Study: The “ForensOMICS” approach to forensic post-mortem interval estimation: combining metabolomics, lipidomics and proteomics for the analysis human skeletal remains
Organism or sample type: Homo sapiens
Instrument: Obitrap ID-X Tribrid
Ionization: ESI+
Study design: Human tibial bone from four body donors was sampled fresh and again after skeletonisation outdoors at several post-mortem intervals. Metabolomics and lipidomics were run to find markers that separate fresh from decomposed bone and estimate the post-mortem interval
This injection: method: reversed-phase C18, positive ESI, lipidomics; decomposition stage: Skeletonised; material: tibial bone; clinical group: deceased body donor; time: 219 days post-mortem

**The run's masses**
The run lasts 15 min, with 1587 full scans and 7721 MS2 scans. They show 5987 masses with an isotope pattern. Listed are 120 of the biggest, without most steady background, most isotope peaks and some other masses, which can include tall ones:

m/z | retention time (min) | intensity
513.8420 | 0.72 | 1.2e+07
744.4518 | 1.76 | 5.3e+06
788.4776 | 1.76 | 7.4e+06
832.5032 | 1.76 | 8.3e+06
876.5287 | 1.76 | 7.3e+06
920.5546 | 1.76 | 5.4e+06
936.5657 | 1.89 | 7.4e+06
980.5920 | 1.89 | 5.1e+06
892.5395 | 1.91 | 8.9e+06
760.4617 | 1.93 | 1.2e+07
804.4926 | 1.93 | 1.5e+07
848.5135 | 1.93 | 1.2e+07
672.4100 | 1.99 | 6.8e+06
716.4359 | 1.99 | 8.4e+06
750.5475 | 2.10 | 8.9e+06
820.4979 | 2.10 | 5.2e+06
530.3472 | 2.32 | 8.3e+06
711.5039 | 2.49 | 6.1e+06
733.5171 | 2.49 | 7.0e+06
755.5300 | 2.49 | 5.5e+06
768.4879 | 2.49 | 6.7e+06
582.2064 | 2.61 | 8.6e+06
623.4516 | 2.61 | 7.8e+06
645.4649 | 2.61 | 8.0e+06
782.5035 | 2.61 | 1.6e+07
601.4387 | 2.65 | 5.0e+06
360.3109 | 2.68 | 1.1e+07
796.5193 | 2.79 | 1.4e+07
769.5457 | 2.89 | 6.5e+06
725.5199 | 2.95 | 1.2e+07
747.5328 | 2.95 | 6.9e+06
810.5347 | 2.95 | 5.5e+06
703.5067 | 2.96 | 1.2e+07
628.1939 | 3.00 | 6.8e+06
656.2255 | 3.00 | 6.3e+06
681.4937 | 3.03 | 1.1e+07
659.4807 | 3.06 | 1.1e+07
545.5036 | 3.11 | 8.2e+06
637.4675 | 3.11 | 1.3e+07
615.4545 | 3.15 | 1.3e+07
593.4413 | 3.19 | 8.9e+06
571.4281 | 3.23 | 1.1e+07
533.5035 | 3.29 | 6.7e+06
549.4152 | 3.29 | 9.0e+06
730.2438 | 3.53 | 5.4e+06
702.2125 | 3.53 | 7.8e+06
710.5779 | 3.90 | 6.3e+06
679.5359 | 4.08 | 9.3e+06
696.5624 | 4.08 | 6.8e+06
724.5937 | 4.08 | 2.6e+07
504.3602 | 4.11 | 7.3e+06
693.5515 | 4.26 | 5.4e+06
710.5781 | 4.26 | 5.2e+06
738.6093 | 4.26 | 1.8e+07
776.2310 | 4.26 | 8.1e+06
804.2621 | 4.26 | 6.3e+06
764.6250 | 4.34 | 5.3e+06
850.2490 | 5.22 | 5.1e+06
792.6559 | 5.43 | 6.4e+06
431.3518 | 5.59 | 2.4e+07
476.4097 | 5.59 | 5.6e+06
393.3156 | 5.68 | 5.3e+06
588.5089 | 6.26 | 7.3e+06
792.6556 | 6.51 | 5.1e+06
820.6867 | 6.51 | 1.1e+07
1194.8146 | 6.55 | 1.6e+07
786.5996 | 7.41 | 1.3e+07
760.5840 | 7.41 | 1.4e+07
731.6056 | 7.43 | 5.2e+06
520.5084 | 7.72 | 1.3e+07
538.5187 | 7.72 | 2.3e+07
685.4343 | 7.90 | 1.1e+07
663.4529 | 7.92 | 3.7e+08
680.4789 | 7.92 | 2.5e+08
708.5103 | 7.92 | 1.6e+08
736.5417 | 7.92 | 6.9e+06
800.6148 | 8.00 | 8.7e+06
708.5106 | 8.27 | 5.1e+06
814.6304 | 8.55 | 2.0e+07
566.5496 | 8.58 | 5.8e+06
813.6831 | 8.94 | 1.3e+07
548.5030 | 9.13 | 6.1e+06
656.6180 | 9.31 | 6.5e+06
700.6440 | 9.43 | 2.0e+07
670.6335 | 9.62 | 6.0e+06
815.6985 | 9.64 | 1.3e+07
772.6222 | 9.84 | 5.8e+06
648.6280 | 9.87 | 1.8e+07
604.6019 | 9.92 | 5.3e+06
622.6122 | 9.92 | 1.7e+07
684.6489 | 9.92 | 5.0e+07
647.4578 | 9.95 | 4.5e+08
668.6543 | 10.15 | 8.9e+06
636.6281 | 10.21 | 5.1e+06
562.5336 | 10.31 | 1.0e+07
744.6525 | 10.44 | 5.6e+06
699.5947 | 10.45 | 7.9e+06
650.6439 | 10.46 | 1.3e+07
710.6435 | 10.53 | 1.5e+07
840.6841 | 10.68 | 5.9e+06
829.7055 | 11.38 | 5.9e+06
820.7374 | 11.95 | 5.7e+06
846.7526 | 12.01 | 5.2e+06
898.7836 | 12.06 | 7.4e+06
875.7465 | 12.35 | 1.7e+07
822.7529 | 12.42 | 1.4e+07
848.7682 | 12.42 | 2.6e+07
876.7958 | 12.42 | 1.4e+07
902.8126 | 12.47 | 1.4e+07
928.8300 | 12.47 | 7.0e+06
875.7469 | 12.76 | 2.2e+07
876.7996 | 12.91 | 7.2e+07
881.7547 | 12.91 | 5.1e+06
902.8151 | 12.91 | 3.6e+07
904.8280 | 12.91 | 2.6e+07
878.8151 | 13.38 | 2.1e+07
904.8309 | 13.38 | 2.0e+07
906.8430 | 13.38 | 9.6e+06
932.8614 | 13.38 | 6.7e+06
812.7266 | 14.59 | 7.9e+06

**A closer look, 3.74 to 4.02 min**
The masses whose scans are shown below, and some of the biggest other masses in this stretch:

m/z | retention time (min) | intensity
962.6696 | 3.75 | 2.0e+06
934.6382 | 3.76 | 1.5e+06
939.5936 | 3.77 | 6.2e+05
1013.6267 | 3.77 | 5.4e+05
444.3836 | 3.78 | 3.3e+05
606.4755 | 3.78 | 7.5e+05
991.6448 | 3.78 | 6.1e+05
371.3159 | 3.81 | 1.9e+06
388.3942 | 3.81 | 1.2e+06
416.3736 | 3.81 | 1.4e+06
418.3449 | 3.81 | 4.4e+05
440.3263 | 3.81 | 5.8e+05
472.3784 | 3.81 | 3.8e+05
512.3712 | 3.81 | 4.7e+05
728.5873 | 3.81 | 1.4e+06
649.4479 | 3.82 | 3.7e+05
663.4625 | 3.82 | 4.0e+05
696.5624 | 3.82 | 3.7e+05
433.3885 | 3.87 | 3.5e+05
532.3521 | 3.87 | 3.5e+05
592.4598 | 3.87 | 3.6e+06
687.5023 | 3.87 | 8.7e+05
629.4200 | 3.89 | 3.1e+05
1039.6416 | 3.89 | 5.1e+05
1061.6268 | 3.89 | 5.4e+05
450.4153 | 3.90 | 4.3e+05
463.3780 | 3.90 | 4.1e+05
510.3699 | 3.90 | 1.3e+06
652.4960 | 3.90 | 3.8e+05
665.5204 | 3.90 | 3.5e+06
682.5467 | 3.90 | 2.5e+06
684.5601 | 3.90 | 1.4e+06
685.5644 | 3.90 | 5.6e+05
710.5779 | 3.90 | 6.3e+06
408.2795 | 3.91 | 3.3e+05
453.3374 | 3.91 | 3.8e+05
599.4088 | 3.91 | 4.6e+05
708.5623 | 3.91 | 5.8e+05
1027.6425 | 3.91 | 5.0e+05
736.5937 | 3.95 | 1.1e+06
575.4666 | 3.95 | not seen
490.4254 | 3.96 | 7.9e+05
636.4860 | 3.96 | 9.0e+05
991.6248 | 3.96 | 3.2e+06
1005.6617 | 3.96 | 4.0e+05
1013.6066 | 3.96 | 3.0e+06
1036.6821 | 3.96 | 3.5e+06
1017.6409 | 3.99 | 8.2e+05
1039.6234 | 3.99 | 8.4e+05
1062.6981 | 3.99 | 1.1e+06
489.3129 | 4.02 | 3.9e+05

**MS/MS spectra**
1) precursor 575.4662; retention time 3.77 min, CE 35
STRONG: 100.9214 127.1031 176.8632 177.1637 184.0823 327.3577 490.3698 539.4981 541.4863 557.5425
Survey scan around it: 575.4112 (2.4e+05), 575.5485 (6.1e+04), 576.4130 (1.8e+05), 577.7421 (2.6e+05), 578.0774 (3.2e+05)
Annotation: Ion formula probably C36H63O5+. A better scan would help confirm this.

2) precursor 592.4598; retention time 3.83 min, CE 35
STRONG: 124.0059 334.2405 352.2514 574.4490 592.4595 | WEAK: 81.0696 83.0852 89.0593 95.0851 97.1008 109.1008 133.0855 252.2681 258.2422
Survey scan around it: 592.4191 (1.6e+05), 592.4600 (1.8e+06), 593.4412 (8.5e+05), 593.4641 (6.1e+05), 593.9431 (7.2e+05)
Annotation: Ion C32H66NO6S+, likely [M+H]+ of C32H65NO6S; structure open. Estimated probability 0.92.
Assigned peaks:
  592.4595: precursor
  574.4490: C32H64NO5S+ loss of H2O
  352.2514: C17H38NO4S+
  334.2405: C17H36NO3S+
  258.2422: C15H32NO2+
  252.2681: C17H34N+
  124.0059: C2H6NO3S+
  109.1008: C8H13+
  95.0851: C7H11+
  81.0696: C6H9+
Structure candidates for C32H65NO6S [M+H]+, most likely first:
  CC(C)CCCCCCCCCCCC(O)C(CS(=O)(=O)O)NC(=O)C(O)CCCCCCCCCCC(C)C, p=0.23
  CCCCCCCCCCCCCCC(O)C(CS(=O)(=O)O)NC(=O)C(O)CCCCCCCCCCCCC, p=0.03
  something else, p=0.74

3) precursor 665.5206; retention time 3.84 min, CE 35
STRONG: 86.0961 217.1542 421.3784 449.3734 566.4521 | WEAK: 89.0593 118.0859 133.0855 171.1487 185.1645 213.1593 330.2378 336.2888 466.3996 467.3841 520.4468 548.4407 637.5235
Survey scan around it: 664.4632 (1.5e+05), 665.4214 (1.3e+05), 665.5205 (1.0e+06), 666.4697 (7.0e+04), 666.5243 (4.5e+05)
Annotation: Ion formula probably C37H69N4O6+. Estimated probability 0.90.
Assigned peaks:
  637.5235: C36H69N4O5+ loss of CO
  566.4521: C32H60N3O5+ loss of C5H9NO
  548.4407: C32H58N3O4+
  520.4468: C31H58N3O3+
  467.3841: C27H51N2O4+
  466.3996: C27H52N3O3+
  449.3734: C27H49N2O3+
  421.3784: C26H49N2O2+
  336.2888: C21H38NO2+
  330.2378: C16H32N3O4+
  217.1542: C10H21N2O3+
  213.1593: C11H21N2O2+
  185.1645: C10H21N2O+
  171.1487: C9H19N2O+
  118.0859: C5H12NO2+
  86.0961: C5H12N+

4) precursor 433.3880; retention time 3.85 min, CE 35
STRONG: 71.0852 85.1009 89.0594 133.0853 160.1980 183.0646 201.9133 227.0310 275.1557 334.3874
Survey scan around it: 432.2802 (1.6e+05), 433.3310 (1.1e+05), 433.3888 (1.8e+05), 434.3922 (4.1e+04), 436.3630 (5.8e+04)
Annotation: Ion C25H53O5+, likely [M+H]+ of C25H52O5; structure open. Estimated probability 0.72.
Assigned peaks:
  85.1009: C6H13+
  71.0852: C5H11+
Structure candidates for C25H52O5 [M+H]+, most likely first:
  2-[2-[2-(2-heptadecoxyethoxy)ethoxy]ethoxy]ethanol, CCCCCCCCCCCCCCCCCOCCOCCOCCOCCO, p=0.43
  something else, p=0.57

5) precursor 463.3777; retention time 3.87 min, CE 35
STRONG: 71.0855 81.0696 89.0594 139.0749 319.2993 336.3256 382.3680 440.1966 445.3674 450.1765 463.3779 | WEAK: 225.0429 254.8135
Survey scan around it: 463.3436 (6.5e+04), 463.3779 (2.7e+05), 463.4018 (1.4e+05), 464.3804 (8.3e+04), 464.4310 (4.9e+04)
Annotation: Ion formula probably C29H51O4+. A better scan would help confirm this. Estimated probability 0.69.
Assigned peaks:
  463.3779: precursor
  445.3674: C29H49O3+ loss of H2O
  319.2993: C22H39O+
  139.0749: C8H11O2+
  81.0696: C6H9+
  71.0855: C5H11+
Structure candidates for C29H50O4 [M+H]+, most likely first:
  Alpha-Tocospiro A, CC(=O)C1(O)C(C)=C(C)C(=O)C12CCC(C)(CCCC(C)CCCC(C)CCCC(C)C)O2, p=0.11
  something else, p=0.89

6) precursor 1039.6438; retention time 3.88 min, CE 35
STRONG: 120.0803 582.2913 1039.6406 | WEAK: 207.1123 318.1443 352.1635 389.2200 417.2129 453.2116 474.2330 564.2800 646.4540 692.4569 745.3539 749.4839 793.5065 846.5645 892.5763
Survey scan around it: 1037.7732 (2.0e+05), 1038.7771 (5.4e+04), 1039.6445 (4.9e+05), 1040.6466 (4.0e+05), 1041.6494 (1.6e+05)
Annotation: Small ions: 120.0803 C8H10N+. Commonly read as 120.0803 (phenylalanine immonium), though other structures fit.

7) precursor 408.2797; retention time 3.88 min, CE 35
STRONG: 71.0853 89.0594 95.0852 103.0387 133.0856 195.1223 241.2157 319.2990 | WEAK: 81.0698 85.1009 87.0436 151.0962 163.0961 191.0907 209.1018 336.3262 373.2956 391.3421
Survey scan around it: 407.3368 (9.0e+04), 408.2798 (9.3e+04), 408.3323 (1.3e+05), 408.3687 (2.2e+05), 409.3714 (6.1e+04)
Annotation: Small ions: 163.0961 C7H15O4+, 151.0962 C6H15O4+, 103.0387 C4H7O3+, 95.0852 C7H11+, 89.0594 C4H9O2+, 87.0436 C4H7O2+, 85.1009 C6H13+, 81.0698 C6H9+, 71.0853 C5H11+. Commonly read as 89.0594 (polyethylene glycol unit), though other structures fit. The spectrum may be mixed.

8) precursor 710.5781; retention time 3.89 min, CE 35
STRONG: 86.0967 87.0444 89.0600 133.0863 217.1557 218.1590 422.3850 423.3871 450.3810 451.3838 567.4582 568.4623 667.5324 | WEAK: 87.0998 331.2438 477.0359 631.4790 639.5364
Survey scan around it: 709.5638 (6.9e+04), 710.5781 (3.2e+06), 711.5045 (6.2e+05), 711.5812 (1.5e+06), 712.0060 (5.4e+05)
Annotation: Small ions: 89.0600 C4H9O2+, 87.0444 C4H7O2+, 86.0967 C5H12N+. Commonly read as 89.0600 (polyethylene glycol unit), 86.0967 (leucine or isoleucine immonium), though other structures fit.

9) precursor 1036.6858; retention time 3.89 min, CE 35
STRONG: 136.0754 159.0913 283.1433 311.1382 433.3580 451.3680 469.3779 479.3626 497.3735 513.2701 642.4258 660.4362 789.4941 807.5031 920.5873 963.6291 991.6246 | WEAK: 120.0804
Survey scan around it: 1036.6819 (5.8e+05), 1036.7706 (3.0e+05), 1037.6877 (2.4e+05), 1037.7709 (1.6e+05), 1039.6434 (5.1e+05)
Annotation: Ion formula probably C53H94N7O13+. Estimated probability 0.69. Class: Peptidomimetics. A better scan would help confirm this.
Assigned peaks:
  920.5873: C52H80N4O10+•
  807.5031: C37H71N6O13+
  789.4941: C37H69N6O12+
  660.4362: C28H62N5O12+
  642.4258: C28H60N5O11+
  513.2701: C27H37N4O6+
  497.3735: C31H49N2O3+
  479.3626: C31H47N2O2+
  469.3779: C30H49N2O2+
  451.3680: C30H47N2O+
  433.3580: C30H45N2+
  311.1382: C18H19N2O3+
  283.1433: C17H19N2O2+
  159.0913: C10H11N2+
  136.0754: C8H10NO+
  120.0804: C8H10N+

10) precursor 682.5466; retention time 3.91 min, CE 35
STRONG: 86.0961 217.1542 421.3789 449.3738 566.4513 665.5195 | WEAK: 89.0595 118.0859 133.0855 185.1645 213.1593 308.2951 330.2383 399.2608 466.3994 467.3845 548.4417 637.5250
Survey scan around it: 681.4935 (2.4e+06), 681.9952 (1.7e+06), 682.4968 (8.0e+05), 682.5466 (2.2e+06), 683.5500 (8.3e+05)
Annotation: Ion C37H72N5O6+, likely [M+NH4]+ of C37H68N4O6; structure open. Estimated probability 0.78. The spectrum may be mixed.
Assigned peaks:
  665.5195: C37H69N4O6+ loss of NH3
  637.5250: C36H69N4O5+ loss of CH3NO
  566.4513: C32H60N3O5+
  548.4417: C32H58N3O4+
  467.3845: C27H51N2O4+
  466.3994: C27H52N3O3+
  449.3738: C27H49N2O3+
  421.3789: C26H49N2O2+
  330.2383: C16H32N3O4+
  308.2951: C20H38NO+
  217.1542: C10H21N2O3+
  213.1593: C11H21N2O2+
  185.1645: C10H21N2O+
  118.0859: C5H12NO2+
  86.0961: C5H12N+

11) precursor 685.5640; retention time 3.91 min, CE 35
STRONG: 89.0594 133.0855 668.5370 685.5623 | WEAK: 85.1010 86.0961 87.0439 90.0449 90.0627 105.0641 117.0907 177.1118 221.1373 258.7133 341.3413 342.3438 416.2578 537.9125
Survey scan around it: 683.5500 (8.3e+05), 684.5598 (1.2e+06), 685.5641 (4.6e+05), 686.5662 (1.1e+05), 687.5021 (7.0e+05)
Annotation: Tentatively CCCCCCCCCCCCCCCCCCOCCOCCOCCOCCOCCOCCOCCOCCOCCO or a related isomer (C36H74O10, [M+NH4]+). The selected precursor is its M+1 isotope peak. Estimated probability 0.50.

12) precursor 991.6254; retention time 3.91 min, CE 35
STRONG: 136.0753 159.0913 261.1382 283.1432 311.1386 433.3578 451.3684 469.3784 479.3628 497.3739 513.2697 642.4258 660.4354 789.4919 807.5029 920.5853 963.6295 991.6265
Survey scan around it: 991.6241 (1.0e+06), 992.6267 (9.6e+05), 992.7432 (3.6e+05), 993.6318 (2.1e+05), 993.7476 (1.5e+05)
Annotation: Ion formula probably C58H83N6O8+. Estimated probability 0.50.
Assigned peaks:
  991.6265: precursor
  963.6295: C57H83N6O7+ loss of CO
  920.5853: C55H78N5O7+ loss of C3H5NO
  807.5029: C49H67N4O6+
  789.4919: C49H65N4O5+
  660.4354: C40H58N3O5+
  642.4258: C40H56N3O4+
  513.2697: C27H37N4O6+
  497.3739: C31H49N2O3+
  479.3628: C31H47N2O2+
  469.3784: C30H49N2O2+
  451.3684: C30H47N2O+
  433.3578: C30H45N2+
  311.1386: C18H19N2O3+
  283.1432: C17H19N2O2+
  261.1382: C18H17N2+
  159.0913: C10H11N2+
  136.0753: C8H10NO+

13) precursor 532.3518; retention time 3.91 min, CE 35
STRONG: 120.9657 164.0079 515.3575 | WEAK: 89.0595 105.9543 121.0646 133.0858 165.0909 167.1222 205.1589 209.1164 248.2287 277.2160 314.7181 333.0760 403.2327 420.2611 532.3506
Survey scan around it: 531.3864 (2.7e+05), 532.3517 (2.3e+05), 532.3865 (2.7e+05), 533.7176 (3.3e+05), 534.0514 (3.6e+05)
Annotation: Composition C29H52NNaO4P+; not identified further. This ion alone may not settle the call. The spectrum may be mixed.

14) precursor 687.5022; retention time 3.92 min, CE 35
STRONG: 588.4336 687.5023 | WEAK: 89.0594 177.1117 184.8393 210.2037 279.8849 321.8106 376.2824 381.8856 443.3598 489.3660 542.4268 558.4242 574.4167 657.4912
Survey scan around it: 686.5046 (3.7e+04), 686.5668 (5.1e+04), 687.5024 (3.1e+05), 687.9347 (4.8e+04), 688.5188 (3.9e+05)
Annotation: Appears at about the same time as scan 10, and the two masses fit one molecule, C37H68N4O6, as [M+NH4]+ there and [M+Na]+ here. That would make the ion C37H68N4NaO6+.
Assigned peaks:
  687.5023: precursor
  657.4912: C36H66N4NaO5+ loss of CH2O
  574.4167: C31H57N3NaO5+
  542.4268: C31H57N3NaO3+
  443.3598: C26H48N2NaO2+

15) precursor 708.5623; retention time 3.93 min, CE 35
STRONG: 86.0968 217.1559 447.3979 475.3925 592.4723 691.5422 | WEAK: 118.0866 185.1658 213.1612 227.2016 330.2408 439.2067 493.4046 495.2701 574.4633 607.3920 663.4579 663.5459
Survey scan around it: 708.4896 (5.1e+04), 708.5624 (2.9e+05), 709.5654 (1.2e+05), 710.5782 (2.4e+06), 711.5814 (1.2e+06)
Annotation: Small ions: 86.0968 C5H12N+. Commonly read as 86.0968 (leucine or isoleucine immonium), though other structures fit.

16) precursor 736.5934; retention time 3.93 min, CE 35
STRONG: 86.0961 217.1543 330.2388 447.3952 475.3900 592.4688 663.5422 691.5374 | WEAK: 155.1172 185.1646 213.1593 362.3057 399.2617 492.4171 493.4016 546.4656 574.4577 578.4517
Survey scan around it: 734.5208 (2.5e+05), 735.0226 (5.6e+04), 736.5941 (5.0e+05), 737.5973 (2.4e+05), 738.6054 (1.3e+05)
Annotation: Small ions: 155.1172 C8H15N2O+, 86.0961 C5H12N+. Commonly read as 86.0961 (leucine or isoleucine immonium), though other structures fit.

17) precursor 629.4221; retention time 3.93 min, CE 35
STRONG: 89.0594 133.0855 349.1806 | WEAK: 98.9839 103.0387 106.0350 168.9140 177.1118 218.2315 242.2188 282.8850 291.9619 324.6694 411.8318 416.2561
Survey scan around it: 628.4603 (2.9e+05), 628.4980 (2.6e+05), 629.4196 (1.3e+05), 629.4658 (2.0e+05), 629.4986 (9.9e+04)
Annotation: Ion formula probably C32H62NaO10+. The call may need more than this one scan. The spectrum may be mixed.

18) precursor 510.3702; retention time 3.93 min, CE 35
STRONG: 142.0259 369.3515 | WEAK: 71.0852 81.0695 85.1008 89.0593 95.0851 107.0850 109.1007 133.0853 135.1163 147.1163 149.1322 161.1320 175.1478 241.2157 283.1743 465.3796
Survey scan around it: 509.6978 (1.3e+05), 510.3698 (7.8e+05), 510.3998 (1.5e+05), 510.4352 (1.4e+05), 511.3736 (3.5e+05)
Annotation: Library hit: CC(C)CCCC(C)C1CCC2C3CC=C4CC(OP(=O)(O)OCCN)CCC4(C)C3CCC12C; C29H52NO4P; [M+H]+.
Assigned peaks:
  369.3515: C27H45+
  175.1478: C13H19+
  161.1320: C12H17+
  149.1322: C11H17+
  147.1163: C11H15+
  142.0259: C2H9NO4P+
  135.1163: C10H15+
  109.1007: C8H13+
  107.0850: C8H11+
  95.0851: C7H11+
  81.0695: C6H9+
  71.0852: C5H11+

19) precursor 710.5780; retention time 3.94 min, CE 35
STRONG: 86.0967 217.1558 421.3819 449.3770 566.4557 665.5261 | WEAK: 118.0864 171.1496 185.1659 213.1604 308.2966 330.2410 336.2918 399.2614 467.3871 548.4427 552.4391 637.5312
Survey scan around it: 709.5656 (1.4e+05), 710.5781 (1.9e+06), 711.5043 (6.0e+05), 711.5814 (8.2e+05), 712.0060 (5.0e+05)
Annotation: Small ions: 118.0864 C5H12NO2+, 86.0967 C5H12N+. Commonly read as 86.0967 (leucine or isoleucine immonium), though other structures fit.

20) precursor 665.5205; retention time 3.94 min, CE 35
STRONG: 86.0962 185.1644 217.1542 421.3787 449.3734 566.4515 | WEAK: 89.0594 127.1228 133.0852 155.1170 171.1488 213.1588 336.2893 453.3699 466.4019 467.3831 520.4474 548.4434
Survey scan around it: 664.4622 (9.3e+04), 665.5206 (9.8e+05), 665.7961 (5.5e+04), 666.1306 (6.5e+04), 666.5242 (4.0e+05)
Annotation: Elutes with scan 10, and together they fit one molecule, C37H68N4O6, as [M+NH4]+ there and [M+H]+ here. That would make the ion C37H69N4O6+.
Assigned peaks:
  566.4515: C32H60N3O5+ loss of C5H9NO
  467.3831: C27H51N2O4+
  449.3734: C27H49N2O3+
  421.3787: C26H49N2O2+
  336.2893: C21H38NO2+
  217.1542: C10H21N2O3+
  213.1588: C11H21N2O2+
  185.1644: C10H21N2O+
  171.1488: C9H19N2O+
  155.1170: C8H15N2O+
  127.1228: C7H15N2+
  86.0962: C5H12N+

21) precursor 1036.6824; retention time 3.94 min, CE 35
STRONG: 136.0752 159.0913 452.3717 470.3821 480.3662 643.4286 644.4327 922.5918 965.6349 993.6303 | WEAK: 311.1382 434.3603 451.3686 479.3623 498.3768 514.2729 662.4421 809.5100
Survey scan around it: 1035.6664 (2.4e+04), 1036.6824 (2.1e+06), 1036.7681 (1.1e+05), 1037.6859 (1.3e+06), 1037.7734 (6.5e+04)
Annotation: Small ions: 159.0913 C10H11N2+, 136.0752 C8H10NO+. Commonly read as 159.0913 (tryptophan immonium), 136.0752 (tyrosine immonium), though other structures fit.

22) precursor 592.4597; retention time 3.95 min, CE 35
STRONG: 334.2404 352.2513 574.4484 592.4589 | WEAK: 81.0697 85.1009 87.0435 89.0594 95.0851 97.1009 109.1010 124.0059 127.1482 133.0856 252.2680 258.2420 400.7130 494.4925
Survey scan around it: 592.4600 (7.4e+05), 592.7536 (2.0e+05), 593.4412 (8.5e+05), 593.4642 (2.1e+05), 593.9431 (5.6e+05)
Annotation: Ion C32H66NO6S+, likely [M+H]+ of C32H65NO6S; structure open. Estimated probability 0.90.
Assigned peaks:
  592.4589: precursor
  574.4484: C32H64NO5S+ loss of H2O
  494.4925: C32H64NO2+ loss of H2O4S
  352.2513: C17H38NO4S+
  334.2404: C17H36NO3S+
  258.2420: C15H32NO2+
  252.2680: C17H34N+
  124.0059: C2H6NO3S+
  97.1009: C7H13+
  95.0851: C7H11+
  81.0697: C6H9+
Structure candidates for C32H65NO6S [M+H]+, most likely first:
  CC(C)CCCCCCCCCCCC(O)C(CS(=O)(=O)O)NC(=O)C(O)CCCCCCCCCCC(C)C, p=0.22
  CCCCCCCCCCCCCCC(O)C(CS(=O)(=O)O)NC(=O)C(O)CCCCCCCCCCCCC, p=0.03
  something else, p=0.75

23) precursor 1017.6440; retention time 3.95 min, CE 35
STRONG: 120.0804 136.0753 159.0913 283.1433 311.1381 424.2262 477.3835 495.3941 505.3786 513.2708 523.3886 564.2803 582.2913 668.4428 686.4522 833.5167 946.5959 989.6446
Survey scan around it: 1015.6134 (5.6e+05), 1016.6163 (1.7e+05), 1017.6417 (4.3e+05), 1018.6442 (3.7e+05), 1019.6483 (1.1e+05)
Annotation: Small ions: 159.0913 C10H11N2+, 136.0753 C8H10NO+, 120.0804 C8H10N+. Commonly read as 159.0913 (tryptophan immonium), 136.0753 (tyrosine immonium), 120.0804 (phenylalanine immonium), though other structures fit.

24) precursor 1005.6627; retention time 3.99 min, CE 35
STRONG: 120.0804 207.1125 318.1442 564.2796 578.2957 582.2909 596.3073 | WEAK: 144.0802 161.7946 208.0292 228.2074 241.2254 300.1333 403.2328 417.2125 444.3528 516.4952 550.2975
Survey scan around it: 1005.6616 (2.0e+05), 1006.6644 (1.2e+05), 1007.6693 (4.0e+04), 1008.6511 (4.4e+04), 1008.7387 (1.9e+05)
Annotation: Small ions: 144.0802 C10H10N+, 120.0804 C8H10N+. Commonly read as 120.0804 (phenylalanine immonium), though other structures fit.

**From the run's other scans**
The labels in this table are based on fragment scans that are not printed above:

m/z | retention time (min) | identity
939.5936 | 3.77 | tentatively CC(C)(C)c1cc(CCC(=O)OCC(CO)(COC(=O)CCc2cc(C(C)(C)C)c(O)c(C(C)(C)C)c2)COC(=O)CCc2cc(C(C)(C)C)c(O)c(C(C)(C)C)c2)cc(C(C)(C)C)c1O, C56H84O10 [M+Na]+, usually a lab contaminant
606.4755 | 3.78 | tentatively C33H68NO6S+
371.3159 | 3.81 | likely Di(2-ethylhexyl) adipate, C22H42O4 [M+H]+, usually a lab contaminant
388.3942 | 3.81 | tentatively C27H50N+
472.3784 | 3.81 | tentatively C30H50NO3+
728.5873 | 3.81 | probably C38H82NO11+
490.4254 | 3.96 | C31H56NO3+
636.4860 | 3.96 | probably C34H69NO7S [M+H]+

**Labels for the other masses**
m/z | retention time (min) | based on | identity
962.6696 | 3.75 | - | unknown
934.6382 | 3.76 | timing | probably [M+NH4]+ of the molecule that gives 939.5936 (C56H84O10), usually a lab contaminant
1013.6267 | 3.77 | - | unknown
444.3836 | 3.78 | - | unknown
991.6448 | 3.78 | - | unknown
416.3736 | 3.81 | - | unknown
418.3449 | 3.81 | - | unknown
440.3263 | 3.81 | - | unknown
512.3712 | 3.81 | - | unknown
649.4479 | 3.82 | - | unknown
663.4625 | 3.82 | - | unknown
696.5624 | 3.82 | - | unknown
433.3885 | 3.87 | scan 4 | probably C25H52O5 [M+H]+
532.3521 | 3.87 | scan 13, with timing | probably [M+Na]+ of the molecule that gives 510.3699 (C29H52NO4P)
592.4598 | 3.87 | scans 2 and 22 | probably C32H65NO6S [M+H]+
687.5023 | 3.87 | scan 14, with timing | probably [M+Na]+ of the molecule that gives 682.5467 (C37H68N4O6)
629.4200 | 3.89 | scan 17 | tentatively C32H62NaO10+ (the spectrum may be mixed)
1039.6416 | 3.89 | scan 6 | unknown
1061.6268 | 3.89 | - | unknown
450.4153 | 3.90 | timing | probably [M+NH4]+ of the molecule that gives 433.3885 (C25H52O5)
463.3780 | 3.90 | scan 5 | tentatively C29H51O4+
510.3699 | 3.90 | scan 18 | putatively CC(C)CCCC(C)C1CCC2C3CC=C4CC(OP(=O)(O)OCCN)CCC4(C)C3CCC12C, C29H52NO4P [M+H]+
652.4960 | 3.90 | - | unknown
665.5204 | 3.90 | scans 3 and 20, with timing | probably [M+H]+ of the molecule that gives 682.5467 (C37H68N4O6)
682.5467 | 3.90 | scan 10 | probably C37H68N4O6 [M+NH4]+ (the spectrum may be mixed)
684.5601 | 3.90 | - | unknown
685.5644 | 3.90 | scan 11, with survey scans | probably an isotope peak of 684.5601
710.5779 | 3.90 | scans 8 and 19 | unknown
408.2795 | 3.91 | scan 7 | unknown
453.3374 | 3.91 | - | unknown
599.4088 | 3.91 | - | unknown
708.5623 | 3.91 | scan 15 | unknown
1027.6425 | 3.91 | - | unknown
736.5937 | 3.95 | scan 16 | unknown
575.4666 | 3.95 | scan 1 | tentatively C36H63O5+ (not in the survey scan, so doubtful)
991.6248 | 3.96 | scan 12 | tentatively C58H83N6O8+
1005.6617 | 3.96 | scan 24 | unknown
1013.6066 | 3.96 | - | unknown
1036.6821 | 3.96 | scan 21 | unknown
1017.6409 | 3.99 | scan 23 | unknown
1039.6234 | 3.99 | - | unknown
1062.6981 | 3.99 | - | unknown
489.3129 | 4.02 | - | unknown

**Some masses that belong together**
- At 3.77 min, 2 masses probably come from one molecule, tentatively CC(C)(C)c1cc(CCC(=O)OCC(CO)(COC(=O)CCc2cc(C(C)(C)C)c(O)c(C(C)(C)C)c2)COC(=O)CCc2cc(C(C)(C)C)c(O)c(C(C)(C)C)c2)cc(C(C)(C)C)c1O (C56H84O10), usually a lab contaminant: 939.5936 [M+Na]+ and 934.6382 [M+NH4]+.
- At 3.87 min, 2 masses probably come from one molecule, C25H52O5: 433.3885 [M+H]+ and 450.4153 [M+NH4]+.
- At 3.90 min, 2 masses probably come from one molecule, putatively CC(C)CCCC(C)C1CCC2C3CC=C4CC(OP(=O)(O)OCCN)CCC4(C)C3CCC12C (C29H52NO4P): 510.3699 [M+H]+ and 532.3521 [M+Na]+.
- At 3.90 min, 3 masses probably come from one molecule, C37H68N4O6: 682.5467 [M+NH4]+, 665.5204 [M+H]+ and 687.5023 [M+Na]+.